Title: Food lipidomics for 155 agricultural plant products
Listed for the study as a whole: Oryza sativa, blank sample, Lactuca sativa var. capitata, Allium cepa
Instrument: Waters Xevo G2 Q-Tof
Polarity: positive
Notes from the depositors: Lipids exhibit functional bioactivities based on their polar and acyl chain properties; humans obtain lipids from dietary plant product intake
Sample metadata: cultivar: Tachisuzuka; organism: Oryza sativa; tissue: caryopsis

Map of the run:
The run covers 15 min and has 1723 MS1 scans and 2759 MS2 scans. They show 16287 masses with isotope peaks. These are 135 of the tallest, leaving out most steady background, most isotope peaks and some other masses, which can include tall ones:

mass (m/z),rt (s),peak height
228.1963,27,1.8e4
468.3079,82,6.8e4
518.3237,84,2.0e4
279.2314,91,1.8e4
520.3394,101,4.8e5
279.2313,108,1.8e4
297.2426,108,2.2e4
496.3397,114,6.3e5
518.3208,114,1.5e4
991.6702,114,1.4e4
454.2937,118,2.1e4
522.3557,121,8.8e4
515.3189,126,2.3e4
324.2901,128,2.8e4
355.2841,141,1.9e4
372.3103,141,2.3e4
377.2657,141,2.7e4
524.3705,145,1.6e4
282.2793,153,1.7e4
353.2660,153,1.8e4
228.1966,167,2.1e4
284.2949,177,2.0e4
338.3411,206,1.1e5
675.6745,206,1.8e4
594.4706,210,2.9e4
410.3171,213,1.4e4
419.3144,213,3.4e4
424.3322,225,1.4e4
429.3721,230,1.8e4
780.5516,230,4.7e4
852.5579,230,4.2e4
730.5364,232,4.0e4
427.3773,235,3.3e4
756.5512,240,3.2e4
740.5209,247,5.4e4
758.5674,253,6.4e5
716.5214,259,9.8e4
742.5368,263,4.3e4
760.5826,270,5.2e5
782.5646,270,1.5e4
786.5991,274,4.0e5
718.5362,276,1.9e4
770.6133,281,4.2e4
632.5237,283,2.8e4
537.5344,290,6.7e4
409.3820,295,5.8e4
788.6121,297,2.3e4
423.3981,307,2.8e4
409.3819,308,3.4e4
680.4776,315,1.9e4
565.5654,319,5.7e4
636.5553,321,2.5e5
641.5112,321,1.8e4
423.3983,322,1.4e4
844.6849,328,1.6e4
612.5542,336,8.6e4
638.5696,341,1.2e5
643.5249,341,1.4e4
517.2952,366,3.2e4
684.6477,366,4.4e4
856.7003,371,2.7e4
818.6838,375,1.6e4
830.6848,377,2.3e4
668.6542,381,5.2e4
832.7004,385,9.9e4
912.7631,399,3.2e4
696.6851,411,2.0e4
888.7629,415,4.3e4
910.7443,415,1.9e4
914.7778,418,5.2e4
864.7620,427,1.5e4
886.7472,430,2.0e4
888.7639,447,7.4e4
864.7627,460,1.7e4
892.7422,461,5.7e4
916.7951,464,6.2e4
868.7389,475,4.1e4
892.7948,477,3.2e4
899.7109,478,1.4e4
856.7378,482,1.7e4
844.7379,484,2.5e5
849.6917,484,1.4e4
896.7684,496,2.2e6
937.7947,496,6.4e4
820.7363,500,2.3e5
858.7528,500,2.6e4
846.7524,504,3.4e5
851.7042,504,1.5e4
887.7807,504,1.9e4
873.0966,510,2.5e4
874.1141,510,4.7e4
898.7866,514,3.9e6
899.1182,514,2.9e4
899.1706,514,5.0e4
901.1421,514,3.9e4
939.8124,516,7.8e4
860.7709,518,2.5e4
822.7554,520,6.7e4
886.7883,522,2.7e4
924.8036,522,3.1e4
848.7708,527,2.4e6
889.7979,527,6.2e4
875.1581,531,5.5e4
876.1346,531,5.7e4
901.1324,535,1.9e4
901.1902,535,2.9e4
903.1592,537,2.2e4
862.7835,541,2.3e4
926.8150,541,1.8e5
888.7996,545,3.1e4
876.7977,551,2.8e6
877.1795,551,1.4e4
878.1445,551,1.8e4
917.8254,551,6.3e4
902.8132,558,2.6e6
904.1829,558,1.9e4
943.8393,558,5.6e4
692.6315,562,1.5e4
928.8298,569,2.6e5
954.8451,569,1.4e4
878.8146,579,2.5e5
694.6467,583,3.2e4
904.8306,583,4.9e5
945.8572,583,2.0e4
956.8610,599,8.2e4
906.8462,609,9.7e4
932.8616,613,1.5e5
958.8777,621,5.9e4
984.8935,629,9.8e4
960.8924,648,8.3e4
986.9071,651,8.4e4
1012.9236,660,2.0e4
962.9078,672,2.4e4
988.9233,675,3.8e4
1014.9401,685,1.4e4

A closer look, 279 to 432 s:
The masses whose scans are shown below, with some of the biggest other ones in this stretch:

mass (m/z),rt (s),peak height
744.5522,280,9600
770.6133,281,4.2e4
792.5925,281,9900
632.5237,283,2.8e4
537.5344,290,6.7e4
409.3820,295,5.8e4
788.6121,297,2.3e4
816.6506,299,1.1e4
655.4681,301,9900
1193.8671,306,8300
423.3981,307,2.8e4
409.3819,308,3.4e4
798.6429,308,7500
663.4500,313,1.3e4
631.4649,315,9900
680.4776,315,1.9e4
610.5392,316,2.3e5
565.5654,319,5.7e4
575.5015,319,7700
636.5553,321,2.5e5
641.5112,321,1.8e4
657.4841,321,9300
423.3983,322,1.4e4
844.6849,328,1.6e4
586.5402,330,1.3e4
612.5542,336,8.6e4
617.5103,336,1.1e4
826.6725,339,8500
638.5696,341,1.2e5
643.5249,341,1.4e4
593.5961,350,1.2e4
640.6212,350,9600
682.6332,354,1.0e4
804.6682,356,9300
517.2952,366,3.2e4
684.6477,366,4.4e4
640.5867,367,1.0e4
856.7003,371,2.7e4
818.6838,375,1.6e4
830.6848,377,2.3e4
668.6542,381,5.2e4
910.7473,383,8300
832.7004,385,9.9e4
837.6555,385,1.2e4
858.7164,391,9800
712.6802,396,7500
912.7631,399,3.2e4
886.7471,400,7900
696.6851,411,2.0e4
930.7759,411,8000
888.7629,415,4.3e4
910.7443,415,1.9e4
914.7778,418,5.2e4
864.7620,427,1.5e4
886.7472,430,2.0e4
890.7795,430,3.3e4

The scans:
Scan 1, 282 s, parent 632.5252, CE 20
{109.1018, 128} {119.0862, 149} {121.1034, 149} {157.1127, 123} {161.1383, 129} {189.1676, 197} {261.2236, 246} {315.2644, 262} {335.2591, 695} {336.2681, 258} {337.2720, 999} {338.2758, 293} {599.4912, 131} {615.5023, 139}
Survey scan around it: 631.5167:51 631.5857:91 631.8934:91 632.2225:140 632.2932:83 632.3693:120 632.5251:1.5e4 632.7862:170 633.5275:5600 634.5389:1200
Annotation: Ion formula C39H70NO5+; adduct and structure open. Estimated probability 0.95. Likely class: Glycerolipids.
Peak assignments: 109.1018 C8H13+; 119.0862 C9H11+; 335.2591 C21H35O3+; 336.2681 C24H34N+; 337.2720 C21H37O3+; 599.4912 C38H65NO4+•

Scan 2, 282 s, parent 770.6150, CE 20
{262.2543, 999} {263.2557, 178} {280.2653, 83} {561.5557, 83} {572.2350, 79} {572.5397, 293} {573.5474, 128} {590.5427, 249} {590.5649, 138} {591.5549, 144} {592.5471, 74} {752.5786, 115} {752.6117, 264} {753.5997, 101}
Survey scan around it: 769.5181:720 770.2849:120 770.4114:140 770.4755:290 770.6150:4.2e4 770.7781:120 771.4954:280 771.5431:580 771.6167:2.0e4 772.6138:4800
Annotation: Ion C44H84NO9+, likely [M+H]+ of C44H83NO9; structure open. Estimated probability 0.95.
Peak assignments: 262.2543 C18H32N+; 572.5397 C38H70NO2+; 573.5474 C35H73O5+; 590.5427 C42H70O+•; 590.5649 C42H72N+; 752.5786 C44H80O9+•

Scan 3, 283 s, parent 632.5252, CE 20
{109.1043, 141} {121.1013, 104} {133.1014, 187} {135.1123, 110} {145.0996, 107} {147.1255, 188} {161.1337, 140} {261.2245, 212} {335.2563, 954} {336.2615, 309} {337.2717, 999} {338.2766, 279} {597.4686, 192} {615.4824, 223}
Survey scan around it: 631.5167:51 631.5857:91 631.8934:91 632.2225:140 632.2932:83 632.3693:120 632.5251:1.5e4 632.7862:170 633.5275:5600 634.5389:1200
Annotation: Ion C39H70NO5+, likely [M+NH4]+ of C39H66O5; structure open. Estimated probability 0.92.
Peak assignments: 121.1013 C9H13+; 133.1014 C10H13+; 335.2563 C21H35O3+; 337.2717 C21H37O3+

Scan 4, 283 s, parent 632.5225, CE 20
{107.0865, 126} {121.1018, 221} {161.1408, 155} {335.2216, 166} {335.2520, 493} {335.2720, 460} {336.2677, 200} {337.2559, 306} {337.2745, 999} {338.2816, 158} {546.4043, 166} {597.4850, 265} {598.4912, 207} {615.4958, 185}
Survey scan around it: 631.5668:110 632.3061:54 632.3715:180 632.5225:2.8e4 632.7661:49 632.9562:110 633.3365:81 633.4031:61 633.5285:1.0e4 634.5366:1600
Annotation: Ion C39H70NO5+, likely [M+NH4]+ of C39H66O5; structure open. Estimated probability 0.96.
Peak assignments: 107.0865 C8H11+; 121.1018 C9H13+; 335.2216 C20H31O4+; 335.2720 C25H35+; 336.2677 C24H34N+; 337.2745 C21H37O3+; 597.4850 C39H65O4+ (loss of H2O + NH3); 615.4958 C39H67O5+ (loss of NH3)

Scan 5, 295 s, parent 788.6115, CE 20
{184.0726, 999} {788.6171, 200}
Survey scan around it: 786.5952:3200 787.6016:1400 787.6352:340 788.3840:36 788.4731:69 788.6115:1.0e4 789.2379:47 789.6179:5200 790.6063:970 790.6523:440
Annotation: Fragments are those of a phosphatidylcholine. Mass fits PC 36:1, C44H86NO8P, as [M+H]+.
Peak assignments: 184.0726 C5H15NO4P+; 788.6171 C44H87NO8P+ precursor

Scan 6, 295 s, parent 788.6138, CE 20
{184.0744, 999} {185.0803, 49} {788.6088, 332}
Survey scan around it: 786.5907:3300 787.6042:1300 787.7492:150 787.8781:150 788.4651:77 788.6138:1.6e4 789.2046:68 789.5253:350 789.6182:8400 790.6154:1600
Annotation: PC 36:1, C44H86NO8P, [M+H]+; phosphatidylcholine by its class-specific fragments.
Peak assignments: 184.0744 C5H15NO4P+; 788.6088 C44H87NO8P+ precursor

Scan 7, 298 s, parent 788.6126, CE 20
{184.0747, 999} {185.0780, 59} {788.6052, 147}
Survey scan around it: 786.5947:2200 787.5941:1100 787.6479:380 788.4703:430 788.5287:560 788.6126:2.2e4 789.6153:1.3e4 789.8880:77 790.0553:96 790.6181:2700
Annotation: Ion C44H87NO8P+, likely [M+H]+ of C44H86NO8P; structure open. Estimated probability 0.99.
Peak assignments: 184.0747 C12H10NO+

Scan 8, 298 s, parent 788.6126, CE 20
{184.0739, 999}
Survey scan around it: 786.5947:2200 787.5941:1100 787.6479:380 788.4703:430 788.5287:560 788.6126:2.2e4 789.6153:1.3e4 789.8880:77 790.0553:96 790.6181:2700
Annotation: Fragments are those of a phosphatidylcholine. Mass fits PC 36:1, C44H86NO8P, as [M+H]+. Only the total of carbons and double bonds is known.
Peak assignments: 184.0739 C5H15NO4P+

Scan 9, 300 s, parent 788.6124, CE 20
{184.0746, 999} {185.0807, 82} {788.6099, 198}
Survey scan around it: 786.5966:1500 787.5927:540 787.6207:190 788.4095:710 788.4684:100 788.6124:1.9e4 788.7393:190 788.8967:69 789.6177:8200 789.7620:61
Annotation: Level 3: PC 36:1 | C44H86NO8P | [M+H]+. Only the total of carbons and double bonds is known.

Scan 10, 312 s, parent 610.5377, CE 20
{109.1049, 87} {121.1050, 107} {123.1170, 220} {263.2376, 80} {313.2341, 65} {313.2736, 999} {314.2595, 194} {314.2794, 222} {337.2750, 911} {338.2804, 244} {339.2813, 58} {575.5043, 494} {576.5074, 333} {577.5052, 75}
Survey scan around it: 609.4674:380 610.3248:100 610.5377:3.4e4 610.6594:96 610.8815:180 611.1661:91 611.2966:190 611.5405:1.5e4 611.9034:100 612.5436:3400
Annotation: diacylglycerol; DG 16:0_18:2; C37H68O5; [M+NH4]+.
Peak assignments: 123.1170 C9H15+; 263.2376 C18H31O+; 313.2736 C19H37O3+; 314.2595 C22H34O+•; 337.2750 C21H37O3+; 575.5043 C37H67O4+ (loss of H2O + NH3)

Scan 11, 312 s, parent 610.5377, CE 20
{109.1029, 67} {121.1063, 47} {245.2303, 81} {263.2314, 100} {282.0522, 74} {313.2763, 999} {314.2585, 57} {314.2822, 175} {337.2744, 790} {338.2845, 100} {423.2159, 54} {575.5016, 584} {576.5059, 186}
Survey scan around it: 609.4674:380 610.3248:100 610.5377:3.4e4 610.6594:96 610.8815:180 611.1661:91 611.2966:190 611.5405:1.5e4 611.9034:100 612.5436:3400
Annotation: Ion formula C37H72NO5+; adduct and structure open. Estimated probability 1.00. Likely class: Glycerolipids.
Peak assignments: 313.2763 C22H35N+•; 337.2744 C21H37O3+; 575.5016 C37H67O4+ (loss of H2O + NH3)

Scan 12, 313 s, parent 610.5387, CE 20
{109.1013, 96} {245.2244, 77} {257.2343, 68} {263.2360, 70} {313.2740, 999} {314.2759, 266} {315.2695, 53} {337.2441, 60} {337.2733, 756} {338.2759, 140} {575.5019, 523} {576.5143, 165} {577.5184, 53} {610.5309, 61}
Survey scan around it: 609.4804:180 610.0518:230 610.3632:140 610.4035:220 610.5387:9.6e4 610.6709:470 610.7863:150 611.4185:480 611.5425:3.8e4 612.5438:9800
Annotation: DG 16:0_18:2, C37H68O5, [M+NH4]+; diacylglycerol by its class-specific fragments.
Peak assignments: 109.1013 C8H13+; 263.2360 C18H31O+; 313.2740 C19H37O3+; 315.2695 C22H35O+; 337.2733 C21H37O3+; 575.5019 C37H67O4+ (loss of H2O + NH3); 576.5143 C37H68O4+•

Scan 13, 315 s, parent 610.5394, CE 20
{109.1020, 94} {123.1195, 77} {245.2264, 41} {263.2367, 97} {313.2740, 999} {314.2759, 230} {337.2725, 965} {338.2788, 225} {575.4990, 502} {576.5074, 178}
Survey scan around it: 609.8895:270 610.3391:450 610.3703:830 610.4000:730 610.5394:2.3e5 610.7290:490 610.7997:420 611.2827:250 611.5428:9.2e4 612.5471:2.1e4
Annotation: Fragments are those of a diacylglycerol. Mass fits DG 16:0_18:2, C37H68O5, as [M+NH4]+. Chain lengths come from the fragments; sn-positions and double-bond positions are open.
Peak assignments: 109.1020 C8H13+; 245.2264 C18H29+; 263.2367 C18H31O+; 313.2740 C19H37O3+; 337.2725 C21H37O3+

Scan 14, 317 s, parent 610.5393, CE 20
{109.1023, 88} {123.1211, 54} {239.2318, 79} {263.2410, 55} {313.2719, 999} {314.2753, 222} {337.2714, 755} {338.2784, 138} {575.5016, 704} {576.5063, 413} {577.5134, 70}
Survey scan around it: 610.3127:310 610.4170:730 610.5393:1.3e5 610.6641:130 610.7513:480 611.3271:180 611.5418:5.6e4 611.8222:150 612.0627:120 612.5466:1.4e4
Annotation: [M+NH4]+ of DG 16:0_18:2, C37H68O5 (rule-based lipid annotation).
Peak assignments: 313.2719 C19H37O3+; 575.5016 C37H67O4+ (loss of H2O + NH3)

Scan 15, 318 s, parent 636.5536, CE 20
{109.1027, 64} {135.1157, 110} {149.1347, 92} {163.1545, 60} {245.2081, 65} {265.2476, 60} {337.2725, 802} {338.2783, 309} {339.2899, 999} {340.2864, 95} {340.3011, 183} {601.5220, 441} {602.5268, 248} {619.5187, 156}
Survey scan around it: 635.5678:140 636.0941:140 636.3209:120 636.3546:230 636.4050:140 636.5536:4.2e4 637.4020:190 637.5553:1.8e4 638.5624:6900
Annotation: The fragments point to diacylglycerol: DG 18:1_18:2, C39H70O5, [M+NH4]+.
Peak assignments: 337.2725 C21H37O3+; 339.2899 C21H39O3+; 340.2864 C20H38NO3+; 340.3011 C24H38N+; 601.5220 C39H69O4+ (loss of H2O + NH3); 602.5268 C39H70O4+•

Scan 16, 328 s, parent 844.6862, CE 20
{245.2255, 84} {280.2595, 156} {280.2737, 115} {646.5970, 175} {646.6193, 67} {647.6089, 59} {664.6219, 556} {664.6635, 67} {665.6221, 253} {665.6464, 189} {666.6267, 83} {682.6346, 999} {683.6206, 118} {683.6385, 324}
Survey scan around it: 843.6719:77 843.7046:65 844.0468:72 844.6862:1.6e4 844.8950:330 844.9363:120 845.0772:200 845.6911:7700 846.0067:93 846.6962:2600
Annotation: Ion C48H94NO10+, likely [M+H]+ of C48H93NO10; structure open. Estimated probability 0.92.
Peak assignments: 245.2255 C18H29+; 646.5970 C38H80NO6+; 647.6089 C46H79O+; 664.6219 C42H82NO4+; 664.6635 C43H86NO3+; 665.6221 C46H81O2+; 665.6464 C43H85O4+; 682.6346 C42H84NO5+; 683.6206 C42H83O6+

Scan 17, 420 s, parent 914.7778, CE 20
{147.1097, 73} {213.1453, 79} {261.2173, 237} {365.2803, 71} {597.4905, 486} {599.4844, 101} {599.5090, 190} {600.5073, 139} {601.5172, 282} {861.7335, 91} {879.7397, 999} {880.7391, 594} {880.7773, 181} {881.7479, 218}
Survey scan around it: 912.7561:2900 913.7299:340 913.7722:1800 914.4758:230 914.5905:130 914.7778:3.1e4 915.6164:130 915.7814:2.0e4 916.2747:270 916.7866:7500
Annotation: Ion formula C57H104NO7+; adduct and structure open. Estimated probability 0.98.
Peak assignments: 597.4905 C39H65O4+; 601.5172 C39H69O4+; 861.7335 C57H97O5+ (loss of 2 H2O + NH3); 879.7397 C57H99O6+ (loss of H2O + NH3); 880.7391 C56H98NO6+; 881.7479 C56H99NO6+•

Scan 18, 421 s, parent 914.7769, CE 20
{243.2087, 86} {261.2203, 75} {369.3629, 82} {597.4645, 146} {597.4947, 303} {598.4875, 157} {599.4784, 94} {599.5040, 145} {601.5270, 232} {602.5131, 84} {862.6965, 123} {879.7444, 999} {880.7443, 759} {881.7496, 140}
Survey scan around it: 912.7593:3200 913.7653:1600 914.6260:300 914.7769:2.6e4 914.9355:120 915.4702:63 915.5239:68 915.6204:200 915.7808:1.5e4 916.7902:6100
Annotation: Ion formula C57H104NO7+; adduct and structure open. Estimated probability 0.98.
Peak assignments: 261.2203 C18H29O+; 599.5040 C39H67O4+; 602.5131 C38H68NO4+; 879.7444 C57H99O6+ (loss of H2O + NH3); 880.7443 C56H98NO6+

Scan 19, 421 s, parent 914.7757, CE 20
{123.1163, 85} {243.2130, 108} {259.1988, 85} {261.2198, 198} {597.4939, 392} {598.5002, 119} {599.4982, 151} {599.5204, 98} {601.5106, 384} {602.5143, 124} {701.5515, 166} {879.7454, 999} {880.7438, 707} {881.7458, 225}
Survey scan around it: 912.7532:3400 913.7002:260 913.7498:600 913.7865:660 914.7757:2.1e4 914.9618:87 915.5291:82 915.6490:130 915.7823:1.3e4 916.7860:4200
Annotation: Ion formula C57H104NO7+; adduct and structure open. Estimated probability 0.98. Likely class: Glycerolipids.
Peak assignments: 123.1163 C9H15+; 261.2198 C18H29O+; 879.7454 C57H99O6+ (loss of H2O + NH3); 880.7438 C56H98NO6+

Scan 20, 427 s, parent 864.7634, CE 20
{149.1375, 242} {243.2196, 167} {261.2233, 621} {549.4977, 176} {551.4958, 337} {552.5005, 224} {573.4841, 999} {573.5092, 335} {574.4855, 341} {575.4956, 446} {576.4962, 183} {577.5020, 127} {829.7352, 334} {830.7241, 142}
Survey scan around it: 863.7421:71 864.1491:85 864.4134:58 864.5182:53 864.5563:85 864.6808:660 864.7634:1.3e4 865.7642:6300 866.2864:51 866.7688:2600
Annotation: Best ion formula, uncertain: C53H102NO7+. This scan alone may not settle the call.

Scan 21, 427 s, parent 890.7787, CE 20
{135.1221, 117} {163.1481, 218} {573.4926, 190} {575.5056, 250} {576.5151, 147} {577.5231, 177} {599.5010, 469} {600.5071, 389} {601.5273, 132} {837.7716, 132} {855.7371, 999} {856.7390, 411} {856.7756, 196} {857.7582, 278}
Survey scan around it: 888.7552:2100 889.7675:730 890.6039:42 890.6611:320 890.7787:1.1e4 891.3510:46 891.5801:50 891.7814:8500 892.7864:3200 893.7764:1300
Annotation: Best ion formula, uncertain: C55H104NO7+. This scan alone may not settle the call.

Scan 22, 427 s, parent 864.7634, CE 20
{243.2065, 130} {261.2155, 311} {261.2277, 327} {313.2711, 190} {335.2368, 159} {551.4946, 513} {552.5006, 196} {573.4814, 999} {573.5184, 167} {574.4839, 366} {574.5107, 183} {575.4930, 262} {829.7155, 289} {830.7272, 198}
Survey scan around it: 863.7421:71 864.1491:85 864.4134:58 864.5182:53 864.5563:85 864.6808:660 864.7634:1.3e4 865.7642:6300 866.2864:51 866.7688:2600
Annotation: Best ion formula, uncertain: C53H102NO7+. This scan alone may not settle the call.

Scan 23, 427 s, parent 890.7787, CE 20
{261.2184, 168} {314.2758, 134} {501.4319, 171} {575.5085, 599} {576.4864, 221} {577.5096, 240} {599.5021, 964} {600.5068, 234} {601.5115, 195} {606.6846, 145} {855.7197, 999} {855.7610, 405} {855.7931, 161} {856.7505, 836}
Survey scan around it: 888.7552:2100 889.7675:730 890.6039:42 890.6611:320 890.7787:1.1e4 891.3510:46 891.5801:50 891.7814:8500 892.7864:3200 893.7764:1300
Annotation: Best ion formula, uncertain: C55H104NO7+.

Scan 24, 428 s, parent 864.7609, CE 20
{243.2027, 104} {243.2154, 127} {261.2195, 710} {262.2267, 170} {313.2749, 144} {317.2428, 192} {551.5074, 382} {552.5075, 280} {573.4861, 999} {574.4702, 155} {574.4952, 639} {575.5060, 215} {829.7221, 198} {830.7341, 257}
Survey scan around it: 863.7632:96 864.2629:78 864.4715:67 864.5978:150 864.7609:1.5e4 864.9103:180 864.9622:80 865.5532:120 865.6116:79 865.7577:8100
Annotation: Best ion formula, uncertain: C53H102NO7+. This scan alone may not settle the call.

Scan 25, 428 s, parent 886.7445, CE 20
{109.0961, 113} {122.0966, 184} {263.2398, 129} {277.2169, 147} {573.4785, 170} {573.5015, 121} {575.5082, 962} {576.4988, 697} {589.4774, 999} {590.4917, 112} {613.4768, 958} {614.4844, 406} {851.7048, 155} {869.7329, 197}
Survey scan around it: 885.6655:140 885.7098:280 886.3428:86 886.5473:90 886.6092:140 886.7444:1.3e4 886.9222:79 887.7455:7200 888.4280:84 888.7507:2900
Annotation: Best ion formula, uncertain: C55H100NO7+. This scan alone may not settle the call.

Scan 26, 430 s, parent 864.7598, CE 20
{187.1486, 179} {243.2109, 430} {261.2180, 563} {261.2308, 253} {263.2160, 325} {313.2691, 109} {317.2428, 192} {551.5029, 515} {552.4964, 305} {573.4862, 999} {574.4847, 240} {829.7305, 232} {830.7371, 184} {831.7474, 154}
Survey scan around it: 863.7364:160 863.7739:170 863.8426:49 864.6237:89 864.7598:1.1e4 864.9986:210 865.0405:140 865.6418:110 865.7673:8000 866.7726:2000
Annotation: Best ion formula, uncertain: C53H102NO7+. This scan alone may not settle the call.

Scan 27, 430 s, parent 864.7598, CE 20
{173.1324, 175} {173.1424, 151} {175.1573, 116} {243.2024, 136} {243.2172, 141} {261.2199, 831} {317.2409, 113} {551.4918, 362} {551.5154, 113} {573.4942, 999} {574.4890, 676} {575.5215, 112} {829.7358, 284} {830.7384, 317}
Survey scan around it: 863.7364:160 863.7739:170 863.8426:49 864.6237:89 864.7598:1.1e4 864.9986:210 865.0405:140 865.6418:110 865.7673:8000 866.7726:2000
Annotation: Best ion formula, uncertain: C53H102NO7+. Estimated probability 0.61.
Peak assignments: 173.1324 C13H17+; 261.2199 C18H29O+; 575.5215 C34H71O6+; 830.7384 C53H98O6+•

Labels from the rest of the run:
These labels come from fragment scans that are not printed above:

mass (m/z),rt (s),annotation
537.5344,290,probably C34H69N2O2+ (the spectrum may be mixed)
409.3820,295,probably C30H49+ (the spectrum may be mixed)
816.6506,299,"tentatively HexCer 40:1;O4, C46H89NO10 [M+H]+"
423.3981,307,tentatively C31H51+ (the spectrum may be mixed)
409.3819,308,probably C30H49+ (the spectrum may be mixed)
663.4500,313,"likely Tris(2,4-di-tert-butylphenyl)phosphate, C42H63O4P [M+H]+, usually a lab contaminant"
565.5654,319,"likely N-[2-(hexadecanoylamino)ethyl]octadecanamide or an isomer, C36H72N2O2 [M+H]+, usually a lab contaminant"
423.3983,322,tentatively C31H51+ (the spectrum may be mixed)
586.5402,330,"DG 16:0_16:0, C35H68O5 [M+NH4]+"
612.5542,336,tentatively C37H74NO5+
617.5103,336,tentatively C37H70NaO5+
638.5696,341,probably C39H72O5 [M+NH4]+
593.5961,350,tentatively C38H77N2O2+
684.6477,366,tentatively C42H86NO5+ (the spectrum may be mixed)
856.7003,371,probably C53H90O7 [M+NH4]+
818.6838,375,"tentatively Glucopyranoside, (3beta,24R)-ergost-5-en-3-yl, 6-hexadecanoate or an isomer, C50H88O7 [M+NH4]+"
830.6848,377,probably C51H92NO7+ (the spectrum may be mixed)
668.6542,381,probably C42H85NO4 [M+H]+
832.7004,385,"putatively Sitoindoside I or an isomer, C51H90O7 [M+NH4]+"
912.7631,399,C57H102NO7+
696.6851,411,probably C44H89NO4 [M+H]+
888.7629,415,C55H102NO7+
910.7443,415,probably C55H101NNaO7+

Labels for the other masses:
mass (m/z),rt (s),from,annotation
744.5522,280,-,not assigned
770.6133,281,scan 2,probably C44H83NO9 [M+H]+
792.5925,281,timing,probably [M+Na]+ of the molecule that gives 770.6133 (C44H83NO9)
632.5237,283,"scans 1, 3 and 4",probably C39H66O5 [M+NH4]+
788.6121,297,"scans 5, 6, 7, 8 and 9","PC 36:1, C44H86NO8P [M+H]+"
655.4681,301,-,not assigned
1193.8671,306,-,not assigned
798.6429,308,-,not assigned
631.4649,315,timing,probably [M+K]+ of the molecule that gives 610.5392 (DG 16:0_18:2)
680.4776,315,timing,"probably [M+NH4]+ of the molecule that gives 663.4500 (likely Tris(2,4-di-tert-butylphenyl)phosphate), usually a lab contaminant"
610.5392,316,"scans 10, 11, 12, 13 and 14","DG 16:0_18:2, C37H68O5 [M+NH4]+"
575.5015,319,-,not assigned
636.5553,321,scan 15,"DG 18:1_18:2, C39H70O5 [M+NH4]+"
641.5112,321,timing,probably [M+Na]+ of the molecule that gives 636.5553 (DG 18:1_18:2)
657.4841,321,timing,probably [M+K]+ of the molecule that gives 636.5553 (DG 18:1_18:2)
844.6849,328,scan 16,probably C48H93NO10 [M+H]+
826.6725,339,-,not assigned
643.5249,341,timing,probably [M+Na]+ of the molecule that gives 638.5696 (C39H72O5)
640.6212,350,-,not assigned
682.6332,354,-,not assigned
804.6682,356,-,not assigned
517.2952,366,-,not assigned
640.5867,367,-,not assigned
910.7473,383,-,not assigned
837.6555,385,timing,probably [M+Na]+ of the molecule that gives 832.7004 (putatively Sitoindoside I or an isomer)
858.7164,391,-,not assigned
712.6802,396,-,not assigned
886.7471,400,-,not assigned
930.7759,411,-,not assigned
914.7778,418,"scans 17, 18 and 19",C57H104NO7+
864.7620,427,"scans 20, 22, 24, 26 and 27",tentatively C53H102NO7+
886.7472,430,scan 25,tentatively C55H100NO7+
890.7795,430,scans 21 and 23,tentatively C55H104NO7+

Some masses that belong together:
- At 281 s, 2 masses probably come from one molecule, C44H83NO9: 770.6133 [M+H]+ and 792.5925 [M+Na]+.
- At 313 s, 2 masses probably come from one molecule, likely Tris(2,4-di-tert-butylphenyl)phosphate (C42H63O4P), usually a lab contaminant: 663.4500 [M+H]+ and 680.4776 [M+NH4]+.
- At 316 s, 2 masses probably come from one molecule, DG 16:0_18:2 (C37H68O5): 610.5392 [M+NH4]+ and 631.4649 [M+K]+.
- At 321 s, 3 masses probably come from one molecule, DG 18:1_18:2 (C39H70O5): 636.5553 [M+NH4]+, 641.5112 [M+Na]+ and 657.4841 [M+K]+.
- At 341 s, 2 masses probably come from one molecule, C39H72O5: 638.5696 [M+NH4]+ and 643.5249 [M+Na]+.
- At 385 s, 2 masses probably come from one molecule, putatively Sitoindoside I or an isomer (C51H90O7): 832.7004 [M+NH4]+ and 837.6555 [M+Na]+.